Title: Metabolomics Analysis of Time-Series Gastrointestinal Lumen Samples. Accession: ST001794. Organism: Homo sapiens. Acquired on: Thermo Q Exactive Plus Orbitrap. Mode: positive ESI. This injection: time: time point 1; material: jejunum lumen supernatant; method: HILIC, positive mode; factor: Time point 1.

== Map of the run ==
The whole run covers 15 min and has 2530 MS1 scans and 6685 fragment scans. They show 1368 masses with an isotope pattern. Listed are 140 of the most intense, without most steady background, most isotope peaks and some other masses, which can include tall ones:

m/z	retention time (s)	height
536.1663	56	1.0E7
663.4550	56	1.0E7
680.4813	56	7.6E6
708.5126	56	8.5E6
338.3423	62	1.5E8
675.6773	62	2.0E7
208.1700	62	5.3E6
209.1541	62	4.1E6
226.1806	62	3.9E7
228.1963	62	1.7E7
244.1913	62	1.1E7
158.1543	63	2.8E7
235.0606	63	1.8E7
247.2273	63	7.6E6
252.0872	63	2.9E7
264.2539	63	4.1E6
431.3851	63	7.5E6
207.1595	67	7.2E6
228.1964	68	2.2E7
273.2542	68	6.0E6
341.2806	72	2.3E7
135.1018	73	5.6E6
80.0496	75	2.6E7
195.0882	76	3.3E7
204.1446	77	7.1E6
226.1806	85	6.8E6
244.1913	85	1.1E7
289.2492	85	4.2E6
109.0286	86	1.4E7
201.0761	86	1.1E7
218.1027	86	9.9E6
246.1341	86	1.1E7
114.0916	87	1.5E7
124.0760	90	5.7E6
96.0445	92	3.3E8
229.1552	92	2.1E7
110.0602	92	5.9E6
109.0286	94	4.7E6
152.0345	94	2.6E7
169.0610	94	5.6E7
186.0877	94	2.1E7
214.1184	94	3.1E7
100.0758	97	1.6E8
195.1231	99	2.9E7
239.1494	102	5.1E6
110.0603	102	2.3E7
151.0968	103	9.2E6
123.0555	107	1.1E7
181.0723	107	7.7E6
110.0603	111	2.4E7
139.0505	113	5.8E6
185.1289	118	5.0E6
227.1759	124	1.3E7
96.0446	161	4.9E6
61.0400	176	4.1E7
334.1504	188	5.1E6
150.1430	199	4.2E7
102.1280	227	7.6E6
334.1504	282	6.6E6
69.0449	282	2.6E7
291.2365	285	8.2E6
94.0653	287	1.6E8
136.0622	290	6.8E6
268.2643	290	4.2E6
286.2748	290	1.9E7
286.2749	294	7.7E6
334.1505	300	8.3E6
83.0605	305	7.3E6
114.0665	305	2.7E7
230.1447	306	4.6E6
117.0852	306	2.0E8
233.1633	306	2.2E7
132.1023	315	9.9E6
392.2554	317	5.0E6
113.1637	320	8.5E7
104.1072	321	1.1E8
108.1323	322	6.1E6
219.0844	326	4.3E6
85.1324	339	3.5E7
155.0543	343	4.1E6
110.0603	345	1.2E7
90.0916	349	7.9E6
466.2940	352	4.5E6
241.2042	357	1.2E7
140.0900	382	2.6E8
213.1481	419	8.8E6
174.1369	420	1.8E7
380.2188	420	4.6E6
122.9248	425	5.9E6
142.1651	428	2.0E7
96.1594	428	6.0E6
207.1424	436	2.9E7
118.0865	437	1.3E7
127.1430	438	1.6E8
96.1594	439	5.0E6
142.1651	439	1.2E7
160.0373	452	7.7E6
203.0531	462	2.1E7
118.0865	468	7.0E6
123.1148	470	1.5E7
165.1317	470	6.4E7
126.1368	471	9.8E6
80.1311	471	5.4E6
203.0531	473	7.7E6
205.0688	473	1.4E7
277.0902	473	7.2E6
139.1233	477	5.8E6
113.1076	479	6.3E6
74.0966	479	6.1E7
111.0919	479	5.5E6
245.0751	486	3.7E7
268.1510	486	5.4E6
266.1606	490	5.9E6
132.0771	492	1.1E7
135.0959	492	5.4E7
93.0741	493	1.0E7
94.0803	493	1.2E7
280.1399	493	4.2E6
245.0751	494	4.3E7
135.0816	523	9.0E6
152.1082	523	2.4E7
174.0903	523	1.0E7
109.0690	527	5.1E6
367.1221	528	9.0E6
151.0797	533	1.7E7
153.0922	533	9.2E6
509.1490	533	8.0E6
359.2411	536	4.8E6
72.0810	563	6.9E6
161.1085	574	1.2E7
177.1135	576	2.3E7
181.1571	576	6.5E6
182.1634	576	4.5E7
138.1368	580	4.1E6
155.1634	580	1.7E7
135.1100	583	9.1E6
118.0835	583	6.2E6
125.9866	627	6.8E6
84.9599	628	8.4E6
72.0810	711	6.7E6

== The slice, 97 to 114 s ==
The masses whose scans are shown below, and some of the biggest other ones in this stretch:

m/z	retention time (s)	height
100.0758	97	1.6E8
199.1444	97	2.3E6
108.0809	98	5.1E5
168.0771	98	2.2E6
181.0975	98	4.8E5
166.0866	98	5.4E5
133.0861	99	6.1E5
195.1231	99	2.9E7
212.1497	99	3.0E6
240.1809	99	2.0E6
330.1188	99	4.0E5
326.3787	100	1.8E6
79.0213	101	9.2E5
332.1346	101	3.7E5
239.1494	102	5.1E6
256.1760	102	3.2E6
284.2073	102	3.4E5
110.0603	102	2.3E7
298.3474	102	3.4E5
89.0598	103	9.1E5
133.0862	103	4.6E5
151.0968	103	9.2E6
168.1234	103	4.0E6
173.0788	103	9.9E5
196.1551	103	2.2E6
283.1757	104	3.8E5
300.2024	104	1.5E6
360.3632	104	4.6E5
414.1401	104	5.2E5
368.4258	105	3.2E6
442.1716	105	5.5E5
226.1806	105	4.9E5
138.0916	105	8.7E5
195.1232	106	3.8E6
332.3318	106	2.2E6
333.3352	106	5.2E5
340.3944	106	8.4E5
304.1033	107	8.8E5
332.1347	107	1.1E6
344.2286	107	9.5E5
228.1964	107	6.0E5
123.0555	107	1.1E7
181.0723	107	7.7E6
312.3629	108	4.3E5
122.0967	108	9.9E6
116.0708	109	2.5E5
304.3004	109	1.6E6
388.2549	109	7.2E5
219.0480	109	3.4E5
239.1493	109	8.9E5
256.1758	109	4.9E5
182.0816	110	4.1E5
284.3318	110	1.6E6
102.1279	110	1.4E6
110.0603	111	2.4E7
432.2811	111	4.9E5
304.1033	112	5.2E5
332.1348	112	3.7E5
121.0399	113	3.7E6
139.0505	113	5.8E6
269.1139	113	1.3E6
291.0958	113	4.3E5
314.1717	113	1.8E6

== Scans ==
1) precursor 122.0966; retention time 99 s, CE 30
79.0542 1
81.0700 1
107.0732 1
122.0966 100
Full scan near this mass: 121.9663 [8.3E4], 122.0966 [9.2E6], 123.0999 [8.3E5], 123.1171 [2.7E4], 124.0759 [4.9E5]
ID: The ion is C8H12N+. Estimated probability 1.00.
Assigned peaks: 79.0542 = C6H7+ (C2H5N lost) | 81.0700 = C6H9+ (C2H3N lost) | 107.0732 = C7H9N+• | 122.0966 = C8H12N+ precursor

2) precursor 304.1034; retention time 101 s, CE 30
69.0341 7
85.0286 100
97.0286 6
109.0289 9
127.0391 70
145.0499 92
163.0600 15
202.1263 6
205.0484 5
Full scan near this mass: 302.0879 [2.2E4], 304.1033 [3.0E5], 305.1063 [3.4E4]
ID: The ion is C12H18NO8+. Estimated probability 0.99.
Assigned peaks: 69.0341 = C4H5O+ | 85.0286 = C4H5O2+ | 97.0286 = C5H5O2+ | 109.0289 = C6H5O2+ | 127.0391 = C6H7O3+ | 145.0499 = C6H9O4+ | 163.0600 = C6H11O5+

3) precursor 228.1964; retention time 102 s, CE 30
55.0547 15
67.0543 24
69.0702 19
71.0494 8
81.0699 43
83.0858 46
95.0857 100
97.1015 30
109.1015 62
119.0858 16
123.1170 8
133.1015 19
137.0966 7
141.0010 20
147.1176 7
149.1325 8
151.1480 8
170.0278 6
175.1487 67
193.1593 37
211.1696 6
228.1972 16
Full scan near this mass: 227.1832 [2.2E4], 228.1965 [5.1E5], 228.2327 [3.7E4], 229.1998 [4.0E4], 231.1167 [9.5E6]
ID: The ion is C13H26NO2+. Estimated probability 1.00. Likely class: Fatty Acyls.
Assigned peaks: 55.0547 = C4H7+ | 67.0543 = C5H7+ | 69.0702 = C5H9+ | 71.0494 = C4H7O+ | 81.0699 = C6H9+ | 83.0858 = C6H11+ | 95.0857 = C7H11+ | 97.1015 = C7H13+ | 109.1015 = C8H13+ | 119.0858 = C9H11+ | 123.1170 = C9H15+ | 133.1015 = C10H13+ | 147.1176 = C11H15+ | 149.1325 = C11H17+ | 151.1480 = C11H19+ (C2H7NO2 lost) | 175.1487 = C13H19+ (2 H2O + NH3 lost) | 193.1593 = C13H21O+ (H2O + NH3 lost) | 211.1696 = C13H23O2+ (NH3 lost) | 228.1972 = C13H26NO2+ precursor

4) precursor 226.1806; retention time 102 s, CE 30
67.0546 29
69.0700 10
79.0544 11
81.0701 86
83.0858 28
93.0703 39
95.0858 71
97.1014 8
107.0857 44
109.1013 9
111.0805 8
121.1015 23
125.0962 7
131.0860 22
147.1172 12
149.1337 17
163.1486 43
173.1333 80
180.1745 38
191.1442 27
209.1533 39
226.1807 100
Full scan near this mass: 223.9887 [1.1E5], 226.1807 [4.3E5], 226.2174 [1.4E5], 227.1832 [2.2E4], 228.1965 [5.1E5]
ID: The ion is C13H24NO2+. Estimated probability 1.00.
Assigned peaks: 67.0546 = C5H7+ | 69.0700 = C5H9+ | 79.0544 = C6H7+ | 81.0701 = C6H9+ | 83.0858 = C6H11+ | 93.0703 = C7H9+ | 95.0858 = C7H11+ | 97.1014 = C7H13+ | 107.0857 = C8H11+ | 109.1013 = C8H13+ | 111.0805 = C7H11O+ | 121.1015 = C9H13+ | 125.0962 = C8H13O+ | 131.0860 = C10H11+ | 147.1172 = C11H15+ | 149.1337 = C11H17+ (C2H7NO2 lost) | 163.1486 = C12H19+ (CH5NO2 lost) | 173.1333 = C13H17+ (2 H2O + NH3 lost) | 180.1745 = C12H22N+ (CH2O2 lost) | 191.1442 = C13H19O+ (H2O + NH3 lost) | 209.1533 = C13H21O2+ (NH3 lost) | 226.1807 = C13H24NO2+ precursor

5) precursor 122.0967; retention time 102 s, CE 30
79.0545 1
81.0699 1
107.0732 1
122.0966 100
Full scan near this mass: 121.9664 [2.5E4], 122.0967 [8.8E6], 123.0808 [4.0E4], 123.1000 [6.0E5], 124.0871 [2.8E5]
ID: The ion is C8H12N+. Estimated probability 1.00.
Assigned peaks: 79.0545 = C6H7+ (C2H5N lost) | 81.0699 = C6H9+ (C2H3N lost) | 107.0732 = C7H9N+• | 122.0966 = C8H12N+ precursor

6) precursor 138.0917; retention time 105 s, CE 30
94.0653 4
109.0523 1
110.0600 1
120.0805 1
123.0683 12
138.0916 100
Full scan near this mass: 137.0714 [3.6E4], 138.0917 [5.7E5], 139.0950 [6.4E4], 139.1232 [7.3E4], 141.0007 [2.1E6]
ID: Likely formula C8H11NO ([M+H]+, ion C8H12NO+). Estimated probability 0.71. Likely class: Pyridines and derivatives.
Structure candidates for C8H11NO [M+H]+, most likely first: 2-Ethyl-3-hydroxy-6-methylpyridine, CCc1nc(C)ccc1O 0.13 | not listed 0.87
Assigned peaks: 94.0653 = C6H8N+ (C2H4O lost) | 109.0523 = C6H7NO+• | 110.0600 = C6H8NO+ (C2H4 lost) | 120.0805 = C8H10N+ (H2O lost) | 123.0683 = C7H9NO+• | 138.0916 = C8H12NO+ precursor

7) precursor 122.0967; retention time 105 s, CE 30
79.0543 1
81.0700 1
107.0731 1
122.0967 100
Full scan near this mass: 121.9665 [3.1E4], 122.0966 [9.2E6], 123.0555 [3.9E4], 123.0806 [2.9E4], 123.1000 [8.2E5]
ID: The ion is C8H12N+. Estimated probability 1.00.
Assigned peaks: 79.0543 = C6H7+ (C2H5N lost) | 81.0700 = C6H9+ (C2H3N lost) | 107.0731 = C7H9N+• | 122.0967 = C8H12N+ precursor

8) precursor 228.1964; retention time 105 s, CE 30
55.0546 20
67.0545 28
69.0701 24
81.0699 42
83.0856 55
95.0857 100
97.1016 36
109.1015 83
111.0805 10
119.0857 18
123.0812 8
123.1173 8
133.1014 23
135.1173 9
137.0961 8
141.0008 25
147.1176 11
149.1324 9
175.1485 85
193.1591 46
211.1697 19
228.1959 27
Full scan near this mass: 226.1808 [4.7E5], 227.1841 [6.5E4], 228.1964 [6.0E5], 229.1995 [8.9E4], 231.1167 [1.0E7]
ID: The ion is C13H26NO2+. Estimated probability 1.00. Likely class: Fatty Acyls.
Assigned peaks: 55.0546 = C4H7+ | 67.0545 = C5H7+ | 69.0701 = C5H9+ | 81.0699 = C6H9+ | 83.0856 = C6H11+ | 95.0857 = C7H11+ | 97.1016 = C7H13+ | 109.1015 = C8H13+ | 111.0805 = C7H11O+ | 119.0857 = C9H11+ | 123.0812 = C8H11O+ | 123.1173 = C9H15+ | 133.1014 = C10H13+ | 135.1173 = C10H15+ | 147.1176 = C11H15+ | 149.1324 = C11H17+ | 175.1485 = C13H19+ (2 H2O + NH3 lost) | 193.1591 = C13H21O+ (H2O + NH3 lost) | 211.1697 = C13H23O2+ (NH3 lost) | 228.1959 = C13H26NO2+ precursor

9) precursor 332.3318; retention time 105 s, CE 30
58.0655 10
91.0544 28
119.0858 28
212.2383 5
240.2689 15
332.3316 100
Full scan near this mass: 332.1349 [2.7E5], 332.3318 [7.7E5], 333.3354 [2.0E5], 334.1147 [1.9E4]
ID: Best ion formula, uncertain: C23H42N+. Estimated probability 0.79.
Assigned peaks: 58.0655 = C3H8N+ | 91.0544 = C7H7+ | 119.0858 = C9H11+ | 212.2383 = C14H30N+ | 240.2689 = C16H34N+ (C7H8 lost) | 332.3316 = C23H42N+ precursor

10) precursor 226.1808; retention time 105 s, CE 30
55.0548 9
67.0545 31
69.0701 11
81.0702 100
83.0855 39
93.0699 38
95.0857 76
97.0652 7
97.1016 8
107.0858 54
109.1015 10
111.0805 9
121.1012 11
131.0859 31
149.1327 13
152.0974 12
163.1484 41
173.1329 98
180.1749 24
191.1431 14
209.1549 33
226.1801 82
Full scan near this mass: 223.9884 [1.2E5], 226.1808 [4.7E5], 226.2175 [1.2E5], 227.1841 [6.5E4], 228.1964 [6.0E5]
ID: The ion is C13H24NO2+. Estimated probability 1.00.
Assigned peaks: 55.0548 = C4H7+ | 67.0545 = C5H7+ | 69.0701 = C5H9+ | 81.0702 = C6H9+ | 83.0855 = C6H11+ | 93.0699 = C7H9+ | 95.0857 = C7H11+ | 97.0652 = C6H9O+ | 97.1016 = C7H13+ | 107.0858 = C8H11+ | 109.1015 = C8H13+ | 111.0805 = C7H11O+ | 121.1012 = C9H13+ | 131.0859 = C10H11+ | 149.1327 = C11H17+ (C2H7NO2 lost) | 163.1484 = C12H19+ (CH5NO2 lost) | 173.1329 = C13H17+ (2 H2O + NH3 lost) | 180.1749 = C12H22N+ (CH2O2 lost) | 191.1431 = C13H19O+ (H2O + NH3 lost) | 209.1549 = C13H21O2+ (NH3 lost) | 226.1801 = C13H24NO2+ precursor

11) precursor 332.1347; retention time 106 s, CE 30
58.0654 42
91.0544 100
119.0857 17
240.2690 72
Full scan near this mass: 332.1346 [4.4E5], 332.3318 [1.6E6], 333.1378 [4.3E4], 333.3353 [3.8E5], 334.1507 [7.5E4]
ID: Best ion formula, uncertain: C14H22NO8+. Estimated probability 0.54. The spectrum may be mixed.
Assigned peaks: 58.0654 = C3H8N+ | 91.0544 = C7H7+ | 119.0857 = C9H11+

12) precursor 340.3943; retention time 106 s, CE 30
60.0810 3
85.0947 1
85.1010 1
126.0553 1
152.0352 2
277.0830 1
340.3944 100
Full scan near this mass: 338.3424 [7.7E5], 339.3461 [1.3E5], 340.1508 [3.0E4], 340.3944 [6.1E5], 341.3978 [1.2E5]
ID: Small ions: 126.0553 C6H8NO2+, 85.1010 C6H13+, 60.0810 C3H10N+.

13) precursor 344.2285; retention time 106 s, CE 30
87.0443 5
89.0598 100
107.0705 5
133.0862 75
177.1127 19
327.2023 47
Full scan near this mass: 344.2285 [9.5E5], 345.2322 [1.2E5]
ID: Best structure, with high confidence: heptaethylene glycol, OCCOCCOCCOCCOCCOCCOCCO (C14H30O8, [M+NH4]+). Estimated probability 0.96. Likely class: Organooxygen compounds.
Structure candidates for C14H30O8 [M+NH4]+, most likely first: heptaethylene glycol, OCCOCCOCCOCCOCCOCCOCCO 0.96 | not listed 0.04
Assigned peaks: 87.0443 = C4H7O2+ | 89.0598 = C4H9O2+ (piece *CCOCCO) | 107.0705 = C4H11O3+ (piece *OCCOCCO) | 133.0862 = C6H13O3+ (piece *CCOCCOCCO) | 177.1127 = C8H17O4+ (piece *CCOCCOCCOCCO) | 327.2023 = C14H31O8+ (NH3 lost)

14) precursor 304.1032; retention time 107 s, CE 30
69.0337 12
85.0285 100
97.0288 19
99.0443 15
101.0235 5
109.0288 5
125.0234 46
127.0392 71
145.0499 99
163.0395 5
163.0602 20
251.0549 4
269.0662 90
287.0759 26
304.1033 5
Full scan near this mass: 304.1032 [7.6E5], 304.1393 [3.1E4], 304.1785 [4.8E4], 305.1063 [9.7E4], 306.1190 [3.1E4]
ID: Likely formula C12H14O8 ([M+NH4]+, ion C12H18NO8+). Estimated probability 0.94.
Structure candidates for C12H14O8 [M+NH4]+, most likely first: O=Cc1ccc(C2OCC3OC(O)C(O)C(O)C3O2)o1 (in silico) 0.11 | not listed 0.89
Assigned peaks: 69.0337 = C4H5O+ | 85.0285 = C4H5O2+ | 97.0288 = C5H5O2+ | 99.0443 = C5H7O2+ | 101.0235 = C4H5O3+ | 109.0288 = C6H5O2+ | 125.0234 = C6H5O3+ | 127.0392 = C6H7O3+ | 145.0499 = C6H9O4+ | 163.0395 = C9H7O3+ | 163.0602 = C6H11O5+ | 251.0549 = C12H11O6+ (2 H2O + NH3 lost) | 269.0662 = C12H13O7+ (H2O + NH3 lost) | 287.0759 = C12H15O8+ (NH3 lost) | 304.1033 = C12H18NO8+ precursor

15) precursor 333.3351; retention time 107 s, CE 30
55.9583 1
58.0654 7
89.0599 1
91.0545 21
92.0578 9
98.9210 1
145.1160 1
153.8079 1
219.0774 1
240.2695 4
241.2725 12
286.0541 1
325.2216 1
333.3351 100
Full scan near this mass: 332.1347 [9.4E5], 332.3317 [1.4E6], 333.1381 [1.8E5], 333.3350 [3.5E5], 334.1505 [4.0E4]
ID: [M]+ of C23H42N; a weak lead is dodecyl-[(4-ethylphenyl)methyl]-dimethylazanium, CCCCCCCCCCCC[N+](C)(C)Cc1ccc(CC)cc1 or something close to it. Estimated probability 0.63. Likely class: Benzene and substituted derivatives. The selected precursor is its M+1 isotope peak.

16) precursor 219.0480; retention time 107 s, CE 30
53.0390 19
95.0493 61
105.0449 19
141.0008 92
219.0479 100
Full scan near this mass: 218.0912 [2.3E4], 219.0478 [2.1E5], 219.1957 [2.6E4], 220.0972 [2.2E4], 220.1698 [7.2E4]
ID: The ion is C12H11O2S+. Estimated probability 1.00. Likely class: Benzene and substituted derivatives.
Assigned peaks: 53.0390 = C4H5+ | 95.0493 = C6H7O+ | 141.0008 = C6H5O2S+ (C6H6 lost) | 219.0479 = C12H11O2S+ precursor

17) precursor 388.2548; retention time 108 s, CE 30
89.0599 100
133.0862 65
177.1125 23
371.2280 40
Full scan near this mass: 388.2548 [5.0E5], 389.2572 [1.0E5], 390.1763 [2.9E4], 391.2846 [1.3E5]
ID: Best structure, with high confidence: Octaethylene glycol, OCCOCCOCCOCCOCCOCCOCCOCCO (C16H34O9, [M+NH4]+). Estimated probability 0.92. Likely class: Organooxygen compounds.
Structure candidates for C16H34O9 [M+NH4]+, most likely first: Octaethylene glycol, OCCOCCOCCOCCOCCOCCOCCOCCO 0.92 | not listed 0.08
Assigned peaks: 89.0599 = C4H9O2+ (piece *CCOCCO) | 133.0862 = C6H13O3+ (piece *CCOCCOCCO) | 177.1125 = C8H17O4+ (piece *CCOCCOCCOCCO) | 371.2280 = C16H35O9+ (NH3 lost)

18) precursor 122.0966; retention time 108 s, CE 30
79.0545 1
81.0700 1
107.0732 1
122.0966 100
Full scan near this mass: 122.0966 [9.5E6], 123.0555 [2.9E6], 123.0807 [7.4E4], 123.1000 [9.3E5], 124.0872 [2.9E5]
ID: The ion is C8H12N+. Estimated probability 1.00.
Assigned peaks: 79.0545 = C6H7+ (C2H5N lost) | 81.0700 = C6H9+ (C2H3N lost) | 107.0732 = C7H9N+• | 122.0966 = C8H12N+ precursor

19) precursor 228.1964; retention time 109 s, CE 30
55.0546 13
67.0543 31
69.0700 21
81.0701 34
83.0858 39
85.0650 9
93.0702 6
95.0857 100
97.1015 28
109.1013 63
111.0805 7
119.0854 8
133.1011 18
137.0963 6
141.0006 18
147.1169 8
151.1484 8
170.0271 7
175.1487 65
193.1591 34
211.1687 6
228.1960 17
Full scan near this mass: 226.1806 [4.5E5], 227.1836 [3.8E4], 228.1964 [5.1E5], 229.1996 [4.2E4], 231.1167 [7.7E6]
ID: The ion is C13H26NO2+. Estimated probability 1.00. Likely class: Fatty Acyls.
Assigned peaks: 55.0546 = C4H7+ | 67.0543 = C5H7+ | 69.0700 = C5H9+ | 81.0701 = C6H9+ | 83.0858 = C6H11+ | 85.0650 = C5H9O+ | 93.0702 = C7H9+ | 95.0857 = C7H11+ | 97.1015 = C7H13+ | 109.1013 = C8H13+ | 111.0805 = C7H11O+ | 119.0854 = C9H11+ | 133.1011 = C10H13+ | 147.1169 = C11H15+ | 151.1484 = C11H19+ (C2H7NO2 lost) | 175.1487 = C13H19+ (2 H2O + NH3 lost) | 193.1591 = C13H21O+ (H2O + NH3 lost) | 228.1960 = C13H26NO2+ precursor

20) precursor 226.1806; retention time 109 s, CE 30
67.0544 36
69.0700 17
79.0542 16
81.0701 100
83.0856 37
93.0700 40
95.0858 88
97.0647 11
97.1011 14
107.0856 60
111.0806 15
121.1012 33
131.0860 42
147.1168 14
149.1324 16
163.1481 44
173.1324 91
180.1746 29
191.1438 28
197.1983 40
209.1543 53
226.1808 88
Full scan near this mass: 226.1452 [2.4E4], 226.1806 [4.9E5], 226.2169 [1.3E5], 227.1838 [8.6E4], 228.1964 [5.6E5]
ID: The ion is C13H24NO2+. Estimated probability 0.99.
Assigned peaks: 67.0544 = C5H7+ | 69.0700 = C5H9+ | 79.0542 = C6H7+ | 81.0701 = C6H9+ | 83.0856 = C6H11+ | 93.0700 = C7H9+ | 95.0858 = C7H11+ | 97.0647 = C6H9O+ | 97.1011 = C7H13+ | 107.0856 = C8H11+ | 111.0806 = C7H11O+ | 121.1012 = C9H13+ | 131.0860 = C10H11+ | 147.1168 = C11H15+ | 149.1324 = C11H17+ (C2H7NO2 lost) | 163.1481 = C12H19+ (CH5NO2 lost) | 173.1324 = C13H17+ (2 H2O + NH3 lost) | 180.1746 = C12H22N+ (CH2O2 lost) | 191.1438 = C13H19O+ (H2O + NH3 lost) | 209.1543 = C13H21O2+ (NH3 lost) | 226.1808 = C13H24NO2+ precursor

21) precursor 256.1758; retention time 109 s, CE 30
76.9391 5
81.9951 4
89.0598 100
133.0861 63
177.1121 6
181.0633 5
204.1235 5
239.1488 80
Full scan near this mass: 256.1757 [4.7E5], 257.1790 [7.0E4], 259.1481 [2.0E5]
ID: Best structure, with high confidence: pentaethylene glycol, OCCOCCOCCOCCOCCO (C10H22O6, [M+NH4]+). Estimated probability 0.91. Likely class: Organooxygen compounds.
Structure candidates for C10H22O6 [M+NH4]+, most likely first: pentaethylene glycol, OCCOCCOCCOCCOCCO 0.91 | not listed 0.09
Assigned peaks: 89.0598 = C4H9O2+ (piece *CCOCCO) | 133.0861 = C6H13O3+ (piece *CCOCCOCCO) | 177.1121 = C8H17O4+ (piece *CCOCCOCCOCCO) | 204.1235 = C9H18NO4+ | 239.1488 = C10H23O6+ (NH3 lost)

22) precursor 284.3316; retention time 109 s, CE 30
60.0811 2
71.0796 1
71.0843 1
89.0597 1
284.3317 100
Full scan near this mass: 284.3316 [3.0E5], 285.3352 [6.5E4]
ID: Likely formula C19H42N ([M]+, ion C19H42N+). Estimated probability 0.96. Likely class: Organonitrogen compounds.
Assigned peaks: 60.0811 = C3H10N+ | 284.3317 = C19H42N+ precursor

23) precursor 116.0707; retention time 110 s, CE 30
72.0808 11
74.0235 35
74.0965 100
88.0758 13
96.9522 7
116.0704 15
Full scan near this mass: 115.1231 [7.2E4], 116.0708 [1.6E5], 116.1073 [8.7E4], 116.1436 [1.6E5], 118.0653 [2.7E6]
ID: Likely formula C5H9NO2 ([M+H]+, ion C5H10NO2+). The spectrum may be mixed.

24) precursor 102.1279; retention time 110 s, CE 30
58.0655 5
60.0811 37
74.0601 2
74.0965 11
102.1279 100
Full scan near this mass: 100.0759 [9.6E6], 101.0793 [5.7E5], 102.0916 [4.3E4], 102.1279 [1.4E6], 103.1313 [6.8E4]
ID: The ion is C6H16N+. Estimated probability 1.00. Likely class: Organonitrogen compounds.
Assigned peaks: 58.0655 = C3H8N+ (C3H8 lost) | 60.0811 = C3H10N+ (C3H6 lost) | 74.0965 = C4H12N+ (C2H4 lost) | 102.1279 = C6H16N+ precursor

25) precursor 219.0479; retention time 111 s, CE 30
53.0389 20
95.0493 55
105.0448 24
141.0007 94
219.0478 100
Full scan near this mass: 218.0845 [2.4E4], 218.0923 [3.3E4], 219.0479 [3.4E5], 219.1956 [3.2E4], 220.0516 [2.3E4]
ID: Likely formula C12H10O2S ([M+H]+, ion C12H11O2S+). Estimated probability 1.00. Likely class: Benzene and substituted derivatives.
Structure candidates for C12H10O2S [M+H]+, most likely first: Diphenylsulfone, O=S(=O)(c1ccccc1)c1ccccc1 0.45 | not listed 0.55
Assigned peaks: 53.0389 = C4H5+ | 95.0493 = C6H7O+ | 141.0007 = C6H5O2S+ (C6H6 lost) | 219.0478 = C12H11O2S+ precursor

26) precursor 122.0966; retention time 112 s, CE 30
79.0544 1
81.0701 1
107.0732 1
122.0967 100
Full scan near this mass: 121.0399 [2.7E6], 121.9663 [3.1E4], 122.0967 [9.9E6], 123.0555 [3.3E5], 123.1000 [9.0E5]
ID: The ion is C8H12N+. Estimated probability 1.00.
Assigned peaks: 79.0544 = C6H7+ (C2H5N lost) | 81.0701 = C6H9+ (C2H3N lost) | 107.0732 = C7H9N+• | 122.0967 = C8H12N+ precursor

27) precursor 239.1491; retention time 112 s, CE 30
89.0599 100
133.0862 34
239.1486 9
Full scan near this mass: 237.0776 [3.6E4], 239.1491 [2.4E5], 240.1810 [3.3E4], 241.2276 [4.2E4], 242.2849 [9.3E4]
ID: Appears at about the same time as scan 21, and together they fit one molecule, C10H22O6, as [M+NH4]+ there and [M+H]+ here. [M+H]+ of C10H22O6, probably pentaethylene glycol, OCCOCCOCCOCCOCCO. Estimated probability 0.89. Likely class: Organooxygen compounds.
Structure candidates for C10H22O6 [M+H]+, most likely first: pentaethylene glycol, OCCOCCOCCOCCOCCO 0.89 | not listed 0.11
Assigned peaks: 89.0599 = C4H9O2+ (piece *CCOCCO) | 133.0862 = C6H13O3+ (piece *CCOCCOCCO) | 239.1486 = C10H23O6+ precursor

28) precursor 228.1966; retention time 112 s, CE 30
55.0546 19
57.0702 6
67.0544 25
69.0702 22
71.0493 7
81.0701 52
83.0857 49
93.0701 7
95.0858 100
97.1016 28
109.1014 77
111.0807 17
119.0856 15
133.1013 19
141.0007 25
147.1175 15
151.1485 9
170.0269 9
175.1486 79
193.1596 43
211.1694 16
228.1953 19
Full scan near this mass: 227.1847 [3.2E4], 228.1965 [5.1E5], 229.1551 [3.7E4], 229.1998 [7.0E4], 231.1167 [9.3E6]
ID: The ion is C13H26NO2+. Estimated probability 1.00. Likely class: Fatty Acyls.
Assigned peaks: 55.0546 = C4H7+ | 57.0702 = C4H9+ | 67.0544 = C5H7+ | 69.0702 = C5H9+ | 71.0493 = C4H7O+ | 81.0701 = C6H9+ | 83.0857 = C6H11+ | 93.0701 = C7H9+ | 95.0858 = C7H11+ | 97.1016 = C7H13+ | 109.1014 = C8H13+ | 111.0807 = C7H11O+ | 119.0856 = C9H11+ | 133.1013 = C10H13+ | 147.1175 = C11H15+ | 151.1485 = C11H19+ (C2H7NO2 lost) | 175.1486 = C13H19+ (2 H2O + NH3 lost) | 193.1596 = C13H21O+ (H2O + NH3 lost) | 211.1694 = C13H23O2+ (NH3 lost) | 228.1953 = C13H26NO2+ precursor

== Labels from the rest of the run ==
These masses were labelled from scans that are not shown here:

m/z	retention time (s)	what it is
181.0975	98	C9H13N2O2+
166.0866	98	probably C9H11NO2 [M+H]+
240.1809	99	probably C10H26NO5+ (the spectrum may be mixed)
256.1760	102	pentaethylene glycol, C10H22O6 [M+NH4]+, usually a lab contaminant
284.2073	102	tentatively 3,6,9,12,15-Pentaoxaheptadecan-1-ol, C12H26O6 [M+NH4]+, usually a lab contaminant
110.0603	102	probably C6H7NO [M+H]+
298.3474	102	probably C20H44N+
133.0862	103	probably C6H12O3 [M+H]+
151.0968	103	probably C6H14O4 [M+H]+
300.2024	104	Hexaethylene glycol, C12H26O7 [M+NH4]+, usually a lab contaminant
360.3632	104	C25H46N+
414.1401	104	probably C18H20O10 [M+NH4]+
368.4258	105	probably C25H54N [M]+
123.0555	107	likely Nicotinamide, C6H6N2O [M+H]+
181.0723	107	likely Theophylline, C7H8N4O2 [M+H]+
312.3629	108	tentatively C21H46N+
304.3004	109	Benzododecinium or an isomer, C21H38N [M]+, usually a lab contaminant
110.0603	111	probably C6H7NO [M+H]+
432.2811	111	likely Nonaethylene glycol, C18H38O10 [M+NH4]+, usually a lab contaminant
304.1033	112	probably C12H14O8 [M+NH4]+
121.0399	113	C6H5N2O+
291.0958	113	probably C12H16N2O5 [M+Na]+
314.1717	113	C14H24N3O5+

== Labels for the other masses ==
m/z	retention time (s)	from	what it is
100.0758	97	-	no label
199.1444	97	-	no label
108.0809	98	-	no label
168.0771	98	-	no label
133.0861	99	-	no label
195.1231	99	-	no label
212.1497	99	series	probably a PEG-type polymer or detergent, in a series 44.026 Da apart in neutral mass
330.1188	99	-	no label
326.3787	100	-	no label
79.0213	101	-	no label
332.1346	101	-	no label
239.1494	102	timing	probably [M+H]+ of the molecule that gives 256.1760 (pentaethylene glycol), usually a lab contaminant
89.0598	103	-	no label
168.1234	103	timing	probably [M+NH4]+ of the molecule that gives 151.0968 (C6H14O4)
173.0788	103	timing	probably [M+Na]+ of the molecule that gives 151.0968 (C6H14O4)
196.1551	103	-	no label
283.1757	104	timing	probably [M+H]+ of the molecule that gives 300.2024 (Hexaethylene glycol), usually a lab contaminant
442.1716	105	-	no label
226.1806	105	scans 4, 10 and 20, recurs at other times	C13H24NO2+ (perhaps background, or a peak's tail)
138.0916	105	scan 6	probably C8H11NO [M+H]+
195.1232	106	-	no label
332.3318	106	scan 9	tentatively C23H42N+
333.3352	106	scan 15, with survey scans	probably an isotope peak of 332.3318
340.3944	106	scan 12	no label
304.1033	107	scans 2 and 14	probably C12H14O8 [M+NH4]+
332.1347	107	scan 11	tentatively C14H22NO8+ (the spectrum may be mixed)
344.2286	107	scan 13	heptaethylene glycol, C14H30O8 [M+NH4]+, usually a lab contaminant
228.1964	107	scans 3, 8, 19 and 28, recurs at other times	C13H26NO2+ (perhaps background, or a peak's tail)
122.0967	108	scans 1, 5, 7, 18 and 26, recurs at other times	C8H12N+ (perhaps background, or a peak's tail)
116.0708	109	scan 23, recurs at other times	probably C5H9NO2 [M+H]+ (the spectrum may be mixed) (perhaps background, or a peak's tail)
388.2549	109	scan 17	Octaethylene glycol, C16H34O9 [M+NH4]+, usually a lab contaminant
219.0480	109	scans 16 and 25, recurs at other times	probably C12H10O2S [M+H]+ (perhaps background, or a peak's tail)
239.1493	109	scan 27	likely pentaethylene glycol, C10H22O6 [M+H]+, usually a lab contaminant
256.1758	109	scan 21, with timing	probably [M+NH4]+ of the molecule that gives 239.1493 (likely pentaethylene glycol), usually a lab contaminant
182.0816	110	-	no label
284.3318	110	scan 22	probably C19H42N [M]+
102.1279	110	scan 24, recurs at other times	C6H16N+ (perhaps background, or a peak's tail)
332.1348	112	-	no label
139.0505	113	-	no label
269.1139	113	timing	probably [M+H]+ of the molecule that gives 291.0958 (C12H16N2O5)

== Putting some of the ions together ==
- At 102 s, 2 masses probably come from one molecule, pentaethylene glycol (C10H22O6), usually a lab contaminant: 256.1760 [M+NH4]+ and 239.1494 [M+H]+.
- At 103 s, 3 masses probably come from one molecule, C6H14O4: 151.0968 [M+H]+, 173.0788 [M+Na]+ and 168.1234 [M+NH4]+.
- At 104 s, 2 masses probably come from one molecule, Hexaethylene glycol (C12H26O7), usually a lab contaminant: 300.2024 [M+NH4]+ and 283.1757 [M+H]+.
- At 109 s, 2 masses probably come from one molecule, likely pentaethylene glycol (C10H22O6), usually a lab contaminant: 239.1493 [M+H]+ and 256.1758 [M+NH4]+.
- At 113 s, 2 masses probably come from one molecule, C12H16N2O5: 291.0958 [M+Na]+ and 269.1139 [M+H]+.